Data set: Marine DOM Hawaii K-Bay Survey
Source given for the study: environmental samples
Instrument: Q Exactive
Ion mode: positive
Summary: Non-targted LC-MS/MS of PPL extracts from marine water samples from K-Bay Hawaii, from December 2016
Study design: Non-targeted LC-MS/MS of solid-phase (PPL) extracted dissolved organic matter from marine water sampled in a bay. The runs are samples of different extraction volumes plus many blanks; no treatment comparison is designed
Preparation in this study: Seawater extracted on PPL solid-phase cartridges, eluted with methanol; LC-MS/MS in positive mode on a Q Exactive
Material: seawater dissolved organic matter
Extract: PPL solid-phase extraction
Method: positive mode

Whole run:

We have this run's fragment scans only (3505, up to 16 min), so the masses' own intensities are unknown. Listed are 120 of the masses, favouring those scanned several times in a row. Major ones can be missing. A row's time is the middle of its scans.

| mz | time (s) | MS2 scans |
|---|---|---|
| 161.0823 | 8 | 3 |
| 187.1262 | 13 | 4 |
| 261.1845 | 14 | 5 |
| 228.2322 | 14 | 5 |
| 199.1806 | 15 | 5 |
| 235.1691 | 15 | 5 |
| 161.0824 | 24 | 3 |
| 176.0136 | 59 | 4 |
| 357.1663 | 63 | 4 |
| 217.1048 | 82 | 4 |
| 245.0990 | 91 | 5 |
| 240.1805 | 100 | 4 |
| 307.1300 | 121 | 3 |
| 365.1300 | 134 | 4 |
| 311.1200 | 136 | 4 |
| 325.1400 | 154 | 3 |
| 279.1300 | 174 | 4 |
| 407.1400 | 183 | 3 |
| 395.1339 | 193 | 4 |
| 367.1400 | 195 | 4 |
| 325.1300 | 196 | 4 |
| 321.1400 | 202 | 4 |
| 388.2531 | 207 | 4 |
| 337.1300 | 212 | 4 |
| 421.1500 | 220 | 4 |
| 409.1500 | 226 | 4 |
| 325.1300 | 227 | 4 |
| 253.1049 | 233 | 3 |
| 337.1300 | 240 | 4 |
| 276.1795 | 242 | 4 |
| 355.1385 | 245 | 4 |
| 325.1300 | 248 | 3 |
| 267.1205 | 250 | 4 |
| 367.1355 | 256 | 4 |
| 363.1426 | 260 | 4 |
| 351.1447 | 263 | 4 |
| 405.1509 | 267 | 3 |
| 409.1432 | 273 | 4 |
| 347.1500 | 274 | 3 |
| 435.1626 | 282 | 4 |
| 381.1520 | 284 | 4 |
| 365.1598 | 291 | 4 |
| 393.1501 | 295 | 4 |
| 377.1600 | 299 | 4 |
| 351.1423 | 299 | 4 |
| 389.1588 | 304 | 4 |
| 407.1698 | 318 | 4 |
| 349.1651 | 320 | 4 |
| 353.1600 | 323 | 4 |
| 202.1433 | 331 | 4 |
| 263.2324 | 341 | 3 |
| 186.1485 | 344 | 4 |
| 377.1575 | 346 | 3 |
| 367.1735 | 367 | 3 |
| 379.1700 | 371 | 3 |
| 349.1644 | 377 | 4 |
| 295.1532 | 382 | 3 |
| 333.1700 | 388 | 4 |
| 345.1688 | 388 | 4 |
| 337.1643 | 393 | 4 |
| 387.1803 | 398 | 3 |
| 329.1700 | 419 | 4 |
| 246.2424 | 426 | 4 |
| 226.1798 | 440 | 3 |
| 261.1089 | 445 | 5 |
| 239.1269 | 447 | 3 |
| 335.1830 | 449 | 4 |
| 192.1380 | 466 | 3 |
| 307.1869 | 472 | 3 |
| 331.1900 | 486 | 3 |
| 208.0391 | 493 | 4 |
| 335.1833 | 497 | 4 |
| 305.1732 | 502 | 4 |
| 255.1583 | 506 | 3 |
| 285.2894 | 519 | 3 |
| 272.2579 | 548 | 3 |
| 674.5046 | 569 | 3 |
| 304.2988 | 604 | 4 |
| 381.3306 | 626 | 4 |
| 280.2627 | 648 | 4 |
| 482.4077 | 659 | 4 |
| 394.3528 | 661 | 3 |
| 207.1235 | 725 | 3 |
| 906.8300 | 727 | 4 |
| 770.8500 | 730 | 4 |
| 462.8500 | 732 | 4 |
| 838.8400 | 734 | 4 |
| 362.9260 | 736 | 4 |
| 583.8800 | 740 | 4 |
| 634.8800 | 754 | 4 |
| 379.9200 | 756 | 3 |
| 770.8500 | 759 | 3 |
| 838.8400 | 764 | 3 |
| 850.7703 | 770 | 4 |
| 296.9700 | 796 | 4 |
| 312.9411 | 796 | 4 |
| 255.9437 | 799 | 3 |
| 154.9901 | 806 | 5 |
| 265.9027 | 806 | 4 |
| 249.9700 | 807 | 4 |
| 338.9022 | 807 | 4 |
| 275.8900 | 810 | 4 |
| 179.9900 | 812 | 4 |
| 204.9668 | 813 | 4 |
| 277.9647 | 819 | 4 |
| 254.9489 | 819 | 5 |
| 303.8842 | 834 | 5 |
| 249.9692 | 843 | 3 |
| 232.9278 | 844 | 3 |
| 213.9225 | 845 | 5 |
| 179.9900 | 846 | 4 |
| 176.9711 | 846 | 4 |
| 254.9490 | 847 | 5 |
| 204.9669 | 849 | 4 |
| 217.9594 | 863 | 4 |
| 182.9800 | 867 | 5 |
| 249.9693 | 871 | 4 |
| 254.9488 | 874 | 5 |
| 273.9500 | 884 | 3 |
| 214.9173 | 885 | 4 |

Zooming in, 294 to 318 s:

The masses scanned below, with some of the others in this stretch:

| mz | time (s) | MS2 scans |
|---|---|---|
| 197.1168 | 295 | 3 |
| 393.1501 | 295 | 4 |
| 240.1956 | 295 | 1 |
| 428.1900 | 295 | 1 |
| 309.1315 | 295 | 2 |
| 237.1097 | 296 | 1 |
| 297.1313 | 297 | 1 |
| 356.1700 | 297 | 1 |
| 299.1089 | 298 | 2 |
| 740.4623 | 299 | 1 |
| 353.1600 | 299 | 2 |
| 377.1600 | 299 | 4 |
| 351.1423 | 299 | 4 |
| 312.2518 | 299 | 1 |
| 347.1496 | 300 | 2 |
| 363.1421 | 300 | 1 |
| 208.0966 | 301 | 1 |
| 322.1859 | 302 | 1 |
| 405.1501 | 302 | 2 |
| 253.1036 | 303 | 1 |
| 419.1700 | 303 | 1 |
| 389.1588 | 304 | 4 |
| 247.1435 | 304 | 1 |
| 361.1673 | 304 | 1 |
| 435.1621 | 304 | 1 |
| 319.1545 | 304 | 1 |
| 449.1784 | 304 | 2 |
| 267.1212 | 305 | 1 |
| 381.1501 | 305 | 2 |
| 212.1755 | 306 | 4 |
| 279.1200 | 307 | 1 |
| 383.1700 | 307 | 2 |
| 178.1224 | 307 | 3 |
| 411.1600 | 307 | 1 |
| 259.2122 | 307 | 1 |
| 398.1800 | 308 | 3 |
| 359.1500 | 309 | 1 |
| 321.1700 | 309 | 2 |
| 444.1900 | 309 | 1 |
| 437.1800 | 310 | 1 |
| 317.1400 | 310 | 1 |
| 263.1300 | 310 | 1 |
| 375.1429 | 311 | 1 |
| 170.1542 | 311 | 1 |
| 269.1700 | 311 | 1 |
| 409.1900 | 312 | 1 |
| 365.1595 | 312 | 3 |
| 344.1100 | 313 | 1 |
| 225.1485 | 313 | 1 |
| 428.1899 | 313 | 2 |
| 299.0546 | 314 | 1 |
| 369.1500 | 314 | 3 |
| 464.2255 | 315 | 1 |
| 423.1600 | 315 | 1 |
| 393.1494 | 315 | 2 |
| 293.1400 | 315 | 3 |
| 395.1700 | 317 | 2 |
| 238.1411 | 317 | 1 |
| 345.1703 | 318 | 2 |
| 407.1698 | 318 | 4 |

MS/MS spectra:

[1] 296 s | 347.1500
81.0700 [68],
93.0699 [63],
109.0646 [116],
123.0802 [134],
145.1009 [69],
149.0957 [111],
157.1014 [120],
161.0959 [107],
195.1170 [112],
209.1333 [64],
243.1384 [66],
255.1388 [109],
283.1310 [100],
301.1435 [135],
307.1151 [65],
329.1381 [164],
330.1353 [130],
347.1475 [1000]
Assigned ions: 329.1381 C19H21O5+, 301.1435 C18H21O4+. Ion C19H23O6+, likely [M+H]+ of C19H22O6; structure open. Confidence 0.72.
Ranked candidates for C19H22O6 [M+H]+: 7% Gibberellic acid, C=C1CC23CC1(O)CCC2C12C=CC(O)C(C)(C(=O)O1)C2C3C(=O)O; 4% CC1=CC(=O)CC2C1CCC(C)C21CC(C2=CC(O)OC2=O)OC1=O; 3% CC1=CC(=O)CC2C1CCC(C)C21CC(C2=CC(=O)OC2O)OC1=O; 86% other

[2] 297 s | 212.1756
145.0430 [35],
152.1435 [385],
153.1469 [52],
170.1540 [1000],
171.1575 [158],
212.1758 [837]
Tentative composition C11H22N3O+. A better scan would help confirm this. Confidence 0.74.

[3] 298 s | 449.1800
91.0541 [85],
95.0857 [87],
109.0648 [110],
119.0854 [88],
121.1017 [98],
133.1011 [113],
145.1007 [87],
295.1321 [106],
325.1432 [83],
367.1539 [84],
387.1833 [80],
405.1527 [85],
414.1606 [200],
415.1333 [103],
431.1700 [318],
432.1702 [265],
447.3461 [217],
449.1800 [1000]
Assigned ions: 431.1700 C23H27O8+, 133.1011 C10H13+. Tentative composition C23H29O9+. Confidence 0.83.

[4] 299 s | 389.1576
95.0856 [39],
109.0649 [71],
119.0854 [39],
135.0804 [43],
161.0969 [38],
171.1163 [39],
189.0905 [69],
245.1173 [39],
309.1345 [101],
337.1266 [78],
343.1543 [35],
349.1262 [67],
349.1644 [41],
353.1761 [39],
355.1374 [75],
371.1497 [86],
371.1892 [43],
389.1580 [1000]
Tentative composition C21H25O7+. A better scan would help confirm this. Confidence 0.74.

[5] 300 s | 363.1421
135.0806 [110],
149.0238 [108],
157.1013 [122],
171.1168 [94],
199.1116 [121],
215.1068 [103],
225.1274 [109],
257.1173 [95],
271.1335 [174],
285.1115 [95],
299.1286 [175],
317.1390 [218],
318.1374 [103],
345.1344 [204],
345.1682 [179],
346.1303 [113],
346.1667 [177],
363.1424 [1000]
Ion C19H23O7+, likely [M+H]+ of C19H22O7; structure open. A better scan would help confirm this. Confidence 0.82.
Ranked candidates for C19H22O7 [M+H]+: 16% Nagilactone C, CC(C)c1oc(=O)cc2c1C(O)C1OC(=O)C3(C)C(O)C4OC4C2(C)C13; 5% Diosbulbin C, CC12CC(c3ccoc3)OC13CC(OC3=O)C1C(C(=O)O)CC(O)CC12; 4% gibberellin A8-catabolite, C=C1CC23CC1(O)CCC2C1=CC(=O)C(O)C(C)(C(=O)O)C1C3C(=O)O; 4% CC(CO)C1OC(=O)C=C2C3(C)CC4OC4C4(C)C(=O)OC(C34)C3OC213; 71% other

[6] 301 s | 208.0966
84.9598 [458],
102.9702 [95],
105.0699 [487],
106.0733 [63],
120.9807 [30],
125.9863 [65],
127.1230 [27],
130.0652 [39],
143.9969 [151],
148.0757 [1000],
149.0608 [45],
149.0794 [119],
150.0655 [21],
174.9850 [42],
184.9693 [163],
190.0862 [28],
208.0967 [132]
Assigned product ions: 149.0608 C9H9O2+, 148.0757 C9H10NO+, 105.0699 C8H9+. Ion C11H14NO3+, likely [M+H]+ of C11H13NO3; structure open. Confidence 0.73.

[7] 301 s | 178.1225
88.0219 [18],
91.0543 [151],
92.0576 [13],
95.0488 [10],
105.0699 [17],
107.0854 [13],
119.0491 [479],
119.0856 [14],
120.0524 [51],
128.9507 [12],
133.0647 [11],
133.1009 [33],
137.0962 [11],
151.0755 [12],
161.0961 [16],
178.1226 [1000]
Peaks explained: 119.0491 C8H7O+, 91.0543 C7H7+. The ion is C11H16NO+. Confidence 1.00.

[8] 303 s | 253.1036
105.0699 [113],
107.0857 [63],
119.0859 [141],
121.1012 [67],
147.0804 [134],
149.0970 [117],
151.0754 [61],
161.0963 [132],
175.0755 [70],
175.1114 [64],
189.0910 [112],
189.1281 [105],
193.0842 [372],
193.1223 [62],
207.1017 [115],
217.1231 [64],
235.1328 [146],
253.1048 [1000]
Fragment formulas: 193.0842 C9H14NaO3+, 161.0963 C11H13O+, 147.0804 C10H11O+, 119.0859 C9H11+. Ion C11H18NaO5+, likely [M+Na]+ of C11H18O5; structure open. Confidence 0.81.

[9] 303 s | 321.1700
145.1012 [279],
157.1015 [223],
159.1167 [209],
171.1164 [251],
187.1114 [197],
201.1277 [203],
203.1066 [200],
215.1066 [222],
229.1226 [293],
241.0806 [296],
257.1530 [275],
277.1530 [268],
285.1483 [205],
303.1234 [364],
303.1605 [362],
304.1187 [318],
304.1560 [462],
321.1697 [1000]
Peaks explained: 303.1605 C18H23O4+, 229.1226 C15H17O2+, 145.1012 C11H13+. Ion C18H25O5+, likely [M+H]+ of C18H24O5; structure open. Confidence 0.77.

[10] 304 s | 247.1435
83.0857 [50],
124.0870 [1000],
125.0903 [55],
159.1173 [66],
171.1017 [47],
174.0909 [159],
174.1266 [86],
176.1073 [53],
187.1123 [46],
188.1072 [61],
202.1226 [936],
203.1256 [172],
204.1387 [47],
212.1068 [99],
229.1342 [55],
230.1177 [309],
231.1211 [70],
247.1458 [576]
The ion is C14H19N2O2+. A better scan would help confirm this. Confidence 0.92.

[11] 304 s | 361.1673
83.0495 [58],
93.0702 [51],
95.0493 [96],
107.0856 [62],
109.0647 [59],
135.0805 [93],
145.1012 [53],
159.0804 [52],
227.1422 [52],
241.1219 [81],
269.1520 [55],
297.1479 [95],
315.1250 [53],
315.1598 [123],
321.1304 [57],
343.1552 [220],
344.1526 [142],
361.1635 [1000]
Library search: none. No confident formula. Precursor loses C2H6O to 315.1250. Low-mass fragments fit 145.1012 C11H13+, 107.0856 C8H11+, 93.0702 C7H9+.

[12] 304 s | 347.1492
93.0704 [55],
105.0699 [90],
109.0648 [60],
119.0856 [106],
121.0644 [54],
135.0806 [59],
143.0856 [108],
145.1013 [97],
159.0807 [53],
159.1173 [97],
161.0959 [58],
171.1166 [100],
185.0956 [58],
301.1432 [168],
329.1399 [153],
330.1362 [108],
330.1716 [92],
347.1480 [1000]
Fragment formulas: 329.1399 C19H21O5+, 301.1432 C18H21O4+, 171.1166 C13H15+, 159.1173 C12H15+, 143.0856 C11H11+, 119.0856 C9H11+. Ion C19H23O6+, likely [M+H]+ of C19H22O6; structure open. Confidence 0.84.
Ranked candidates for C19H22O6 [M+H]+: 7% Abyssomicin C atrop, CC1CC(C)C(=O)C2=C3OC4C(C)CC3(OC2=O)C(C=CC1=O)C4O; 6% CC1=CC(=O)CC2C1CCC(C)C21CC(C2=CC(=O)OC2O)OC1=O; 4% Ponalactone A, CC(C)C1OC(=O)C=C2C1=CC1OC(=O)C3(C)C(O)C4OC4C2(C)C13; 83% other

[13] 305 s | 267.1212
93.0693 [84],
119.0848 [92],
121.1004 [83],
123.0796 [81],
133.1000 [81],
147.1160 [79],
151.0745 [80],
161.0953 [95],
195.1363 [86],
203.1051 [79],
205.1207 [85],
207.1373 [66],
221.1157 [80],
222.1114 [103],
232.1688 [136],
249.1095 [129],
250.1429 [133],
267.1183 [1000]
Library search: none. No confident formula. Precursor loses CH2O2 to 221.1157, CH2O2 + H2O to 203.1051.

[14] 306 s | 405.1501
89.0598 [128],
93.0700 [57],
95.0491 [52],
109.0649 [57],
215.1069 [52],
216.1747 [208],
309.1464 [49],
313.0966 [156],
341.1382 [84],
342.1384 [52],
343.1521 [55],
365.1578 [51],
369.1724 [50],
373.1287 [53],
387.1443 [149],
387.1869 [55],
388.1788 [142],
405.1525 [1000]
Tentative composition C19H26NaO8+. A better scan would help confirm this. Confidence 0.79.

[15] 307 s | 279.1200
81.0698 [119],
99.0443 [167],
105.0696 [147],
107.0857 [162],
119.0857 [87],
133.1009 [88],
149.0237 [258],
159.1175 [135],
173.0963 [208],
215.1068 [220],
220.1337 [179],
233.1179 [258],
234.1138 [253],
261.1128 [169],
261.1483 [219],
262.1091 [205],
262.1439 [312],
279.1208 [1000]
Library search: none. No confident formula. Low-mass fragments fit 133.1009 C10H13+, 119.0857 C9H11+, 107.0857 C8H11+, 105.0696 C8H9+, 81.0698 C6H9+.

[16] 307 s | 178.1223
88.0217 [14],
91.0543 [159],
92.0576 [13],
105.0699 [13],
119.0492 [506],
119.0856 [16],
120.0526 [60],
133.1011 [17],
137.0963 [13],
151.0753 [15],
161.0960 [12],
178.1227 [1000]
Fragment formulas: 119.0492 C8H7O+, 91.0543 C7H7+. The ion is C11H16NO+. Confidence 1.00.

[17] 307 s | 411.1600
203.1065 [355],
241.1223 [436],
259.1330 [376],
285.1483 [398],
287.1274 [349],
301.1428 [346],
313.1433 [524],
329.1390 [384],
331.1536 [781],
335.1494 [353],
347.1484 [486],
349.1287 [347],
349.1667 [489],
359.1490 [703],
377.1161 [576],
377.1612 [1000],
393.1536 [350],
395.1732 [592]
Likely calcium adduct ion: CaC15H33NO7S+. Confidence 0.55.

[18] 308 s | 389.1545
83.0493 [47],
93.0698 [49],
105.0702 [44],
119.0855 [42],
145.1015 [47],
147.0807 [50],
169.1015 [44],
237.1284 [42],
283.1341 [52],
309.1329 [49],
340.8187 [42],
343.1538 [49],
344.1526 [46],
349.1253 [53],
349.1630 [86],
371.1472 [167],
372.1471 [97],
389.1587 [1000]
Tentative composition C19H26NaO7+. A better scan would help confirm this. Confidence 0.70.

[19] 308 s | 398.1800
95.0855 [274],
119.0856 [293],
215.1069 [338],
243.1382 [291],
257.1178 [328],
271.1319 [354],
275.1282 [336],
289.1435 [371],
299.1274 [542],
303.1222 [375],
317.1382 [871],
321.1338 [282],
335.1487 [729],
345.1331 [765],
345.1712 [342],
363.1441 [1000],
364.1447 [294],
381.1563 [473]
Assigned ions: 363.1441 C19H23O7+, 317.1382 C18H21O5+. Ion C19H28NO8+, likely [M+NH4]+ of C19H24O8; structure open. Confidence 0.92.

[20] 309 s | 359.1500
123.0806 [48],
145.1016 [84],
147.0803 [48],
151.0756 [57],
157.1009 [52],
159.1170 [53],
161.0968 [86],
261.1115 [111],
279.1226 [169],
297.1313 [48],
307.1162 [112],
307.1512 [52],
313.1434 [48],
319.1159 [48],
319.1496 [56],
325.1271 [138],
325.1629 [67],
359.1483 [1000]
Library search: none. No confident formula. Precursor loses H2S to 325.1629, CH2O2 to 313.1434. Low-mass fragments fit 159.1170 C12H15+, 157.1009 C12H13+, 145.1016 C11H13+.

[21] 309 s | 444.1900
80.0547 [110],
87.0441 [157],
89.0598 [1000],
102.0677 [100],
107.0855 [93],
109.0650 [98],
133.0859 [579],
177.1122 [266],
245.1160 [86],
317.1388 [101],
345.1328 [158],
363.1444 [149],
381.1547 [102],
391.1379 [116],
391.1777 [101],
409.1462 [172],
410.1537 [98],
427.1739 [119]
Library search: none. No confident formula. Low-mass fragments fit 107.0855 C8H11+, 89.0598 C4H9O2+, 87.0441 C4H7O2+. Possible markers: 89.0598 (polyethylene glycol unit).

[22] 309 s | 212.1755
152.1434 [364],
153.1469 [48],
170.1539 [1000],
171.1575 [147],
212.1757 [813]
Ion C11H22N3O+, likely [M+H]+ of C11H21N3O; structure open. A better scan would help confirm this. Confidence 0.76.

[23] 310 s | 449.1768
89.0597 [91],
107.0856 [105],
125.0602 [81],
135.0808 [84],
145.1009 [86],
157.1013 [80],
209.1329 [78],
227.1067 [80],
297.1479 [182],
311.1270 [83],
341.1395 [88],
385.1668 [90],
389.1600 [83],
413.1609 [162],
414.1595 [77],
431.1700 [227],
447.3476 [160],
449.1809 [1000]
Tentative composition C23H29O9+. A better scan would help confirm this. Confidence 0.75.

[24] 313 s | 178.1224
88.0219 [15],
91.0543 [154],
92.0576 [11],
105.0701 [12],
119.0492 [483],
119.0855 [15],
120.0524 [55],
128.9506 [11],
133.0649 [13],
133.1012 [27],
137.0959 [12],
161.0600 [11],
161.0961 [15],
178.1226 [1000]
The ion is C11H16NO+. Confidence 1.00.

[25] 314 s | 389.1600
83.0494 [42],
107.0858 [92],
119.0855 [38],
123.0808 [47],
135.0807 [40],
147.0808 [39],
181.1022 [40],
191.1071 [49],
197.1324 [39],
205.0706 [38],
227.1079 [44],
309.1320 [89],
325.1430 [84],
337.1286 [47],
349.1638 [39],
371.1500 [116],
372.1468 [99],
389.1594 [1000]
Fragment formulas: 371.1500 C21H23O6+, 325.1430 C20H21O4+, 309.1320 C16H21O6+, 107.0858 C8H11+. Ion C21H25O7+, likely [M+H]+ of C21H24O7; structure open. Confidence 0.84.

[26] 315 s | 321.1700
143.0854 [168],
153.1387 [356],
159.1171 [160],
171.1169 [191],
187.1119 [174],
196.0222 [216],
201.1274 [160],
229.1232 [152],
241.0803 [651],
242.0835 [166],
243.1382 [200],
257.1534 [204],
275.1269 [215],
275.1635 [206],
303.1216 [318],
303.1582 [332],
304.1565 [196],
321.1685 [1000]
Fragments: 303.1582 C18H23O4+, 275.1635 C17H23O3+, 275.1269 C16H19O4+, 257.1534 C17H21O2+, 243.1382 C16H19O2+, 171.1169 C13H15+. Ion C18H25O5+, likely [M+H]+ of C18H24O5; structure open. Confidence 0.78.

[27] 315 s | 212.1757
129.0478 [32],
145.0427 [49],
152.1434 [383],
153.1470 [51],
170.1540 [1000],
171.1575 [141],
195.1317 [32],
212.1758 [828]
Ion C11H22N3O+, likely [M+H]+ of C11H21N3O; structure open. A better scan would help confirm this. Confidence 0.75.

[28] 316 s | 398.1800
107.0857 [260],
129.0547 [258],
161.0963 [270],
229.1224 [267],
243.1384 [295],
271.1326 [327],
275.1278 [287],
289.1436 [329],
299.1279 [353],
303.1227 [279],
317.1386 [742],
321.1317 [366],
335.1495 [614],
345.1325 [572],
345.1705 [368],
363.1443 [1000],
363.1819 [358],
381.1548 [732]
Fragments: 381.1548 C19H25O8+, 363.1443 C19H23O7+, 317.1386 C18H21O5+. Ion C19H28NO8+, likely [M+NH4]+ of C19H24O8; structure open. Confidence 0.94.

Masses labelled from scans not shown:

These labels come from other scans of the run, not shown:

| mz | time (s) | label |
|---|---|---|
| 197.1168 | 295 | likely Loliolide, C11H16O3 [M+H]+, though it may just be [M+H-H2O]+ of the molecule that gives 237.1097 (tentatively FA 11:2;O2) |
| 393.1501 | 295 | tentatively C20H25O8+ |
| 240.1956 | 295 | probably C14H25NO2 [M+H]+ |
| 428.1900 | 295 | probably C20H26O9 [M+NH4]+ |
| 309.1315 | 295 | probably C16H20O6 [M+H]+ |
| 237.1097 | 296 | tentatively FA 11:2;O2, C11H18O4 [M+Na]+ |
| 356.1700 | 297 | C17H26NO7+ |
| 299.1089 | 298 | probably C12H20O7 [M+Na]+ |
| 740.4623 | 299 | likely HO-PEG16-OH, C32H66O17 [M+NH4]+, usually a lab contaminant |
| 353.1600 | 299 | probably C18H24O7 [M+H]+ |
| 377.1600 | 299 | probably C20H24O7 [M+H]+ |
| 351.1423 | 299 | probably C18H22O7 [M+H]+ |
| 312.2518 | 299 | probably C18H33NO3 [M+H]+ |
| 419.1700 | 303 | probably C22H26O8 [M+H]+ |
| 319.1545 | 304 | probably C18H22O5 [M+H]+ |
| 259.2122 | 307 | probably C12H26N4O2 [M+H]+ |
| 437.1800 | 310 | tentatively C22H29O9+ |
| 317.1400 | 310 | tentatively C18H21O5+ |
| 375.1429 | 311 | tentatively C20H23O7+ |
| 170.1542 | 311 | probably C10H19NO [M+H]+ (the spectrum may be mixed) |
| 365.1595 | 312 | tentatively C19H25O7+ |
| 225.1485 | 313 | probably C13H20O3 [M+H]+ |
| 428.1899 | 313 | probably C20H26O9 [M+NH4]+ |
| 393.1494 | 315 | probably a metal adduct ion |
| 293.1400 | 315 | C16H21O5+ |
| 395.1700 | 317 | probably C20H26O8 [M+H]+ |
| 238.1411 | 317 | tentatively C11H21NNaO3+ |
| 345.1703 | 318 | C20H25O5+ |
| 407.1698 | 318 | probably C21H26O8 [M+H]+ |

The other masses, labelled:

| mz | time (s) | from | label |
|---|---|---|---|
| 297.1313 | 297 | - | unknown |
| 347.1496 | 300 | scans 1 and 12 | probably C19H22O6 [M+H]+ |
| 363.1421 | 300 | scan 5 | probably C19H22O7 [M+H]+ |
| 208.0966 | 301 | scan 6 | probably C11H13NO3 [M+H]+ |
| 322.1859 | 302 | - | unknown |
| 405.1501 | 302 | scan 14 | tentatively C19H26NaO8+ |
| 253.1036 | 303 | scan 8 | probably C11H18O5 [M+Na]+ |
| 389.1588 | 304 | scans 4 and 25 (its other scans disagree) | probably C21H24O7 [M+H]+ |
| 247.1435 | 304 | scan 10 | probably C14H19N2O2+ |
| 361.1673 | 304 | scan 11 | unknown |
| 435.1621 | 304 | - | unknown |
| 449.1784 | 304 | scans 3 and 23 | tentatively C23H29O9+ |
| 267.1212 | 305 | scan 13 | unknown |
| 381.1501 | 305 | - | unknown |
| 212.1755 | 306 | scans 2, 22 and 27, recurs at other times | probably C11H21N3O [M+H]+ (perhaps background, or a peak's tail) |
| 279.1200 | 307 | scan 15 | unknown |
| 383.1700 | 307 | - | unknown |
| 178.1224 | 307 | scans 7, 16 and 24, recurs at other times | C11H16NO+ (perhaps background, or a peak's tail) |
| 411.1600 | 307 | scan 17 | probably a calcium adduct ion |
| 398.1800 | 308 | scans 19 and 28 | probably C19H24O8 [M+NH4]+ |
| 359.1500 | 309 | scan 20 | unknown |
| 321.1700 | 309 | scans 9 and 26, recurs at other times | probably C18H24O5 [M+H]+ (perhaps background, or a peak's tail) |
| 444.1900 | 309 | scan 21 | unknown |
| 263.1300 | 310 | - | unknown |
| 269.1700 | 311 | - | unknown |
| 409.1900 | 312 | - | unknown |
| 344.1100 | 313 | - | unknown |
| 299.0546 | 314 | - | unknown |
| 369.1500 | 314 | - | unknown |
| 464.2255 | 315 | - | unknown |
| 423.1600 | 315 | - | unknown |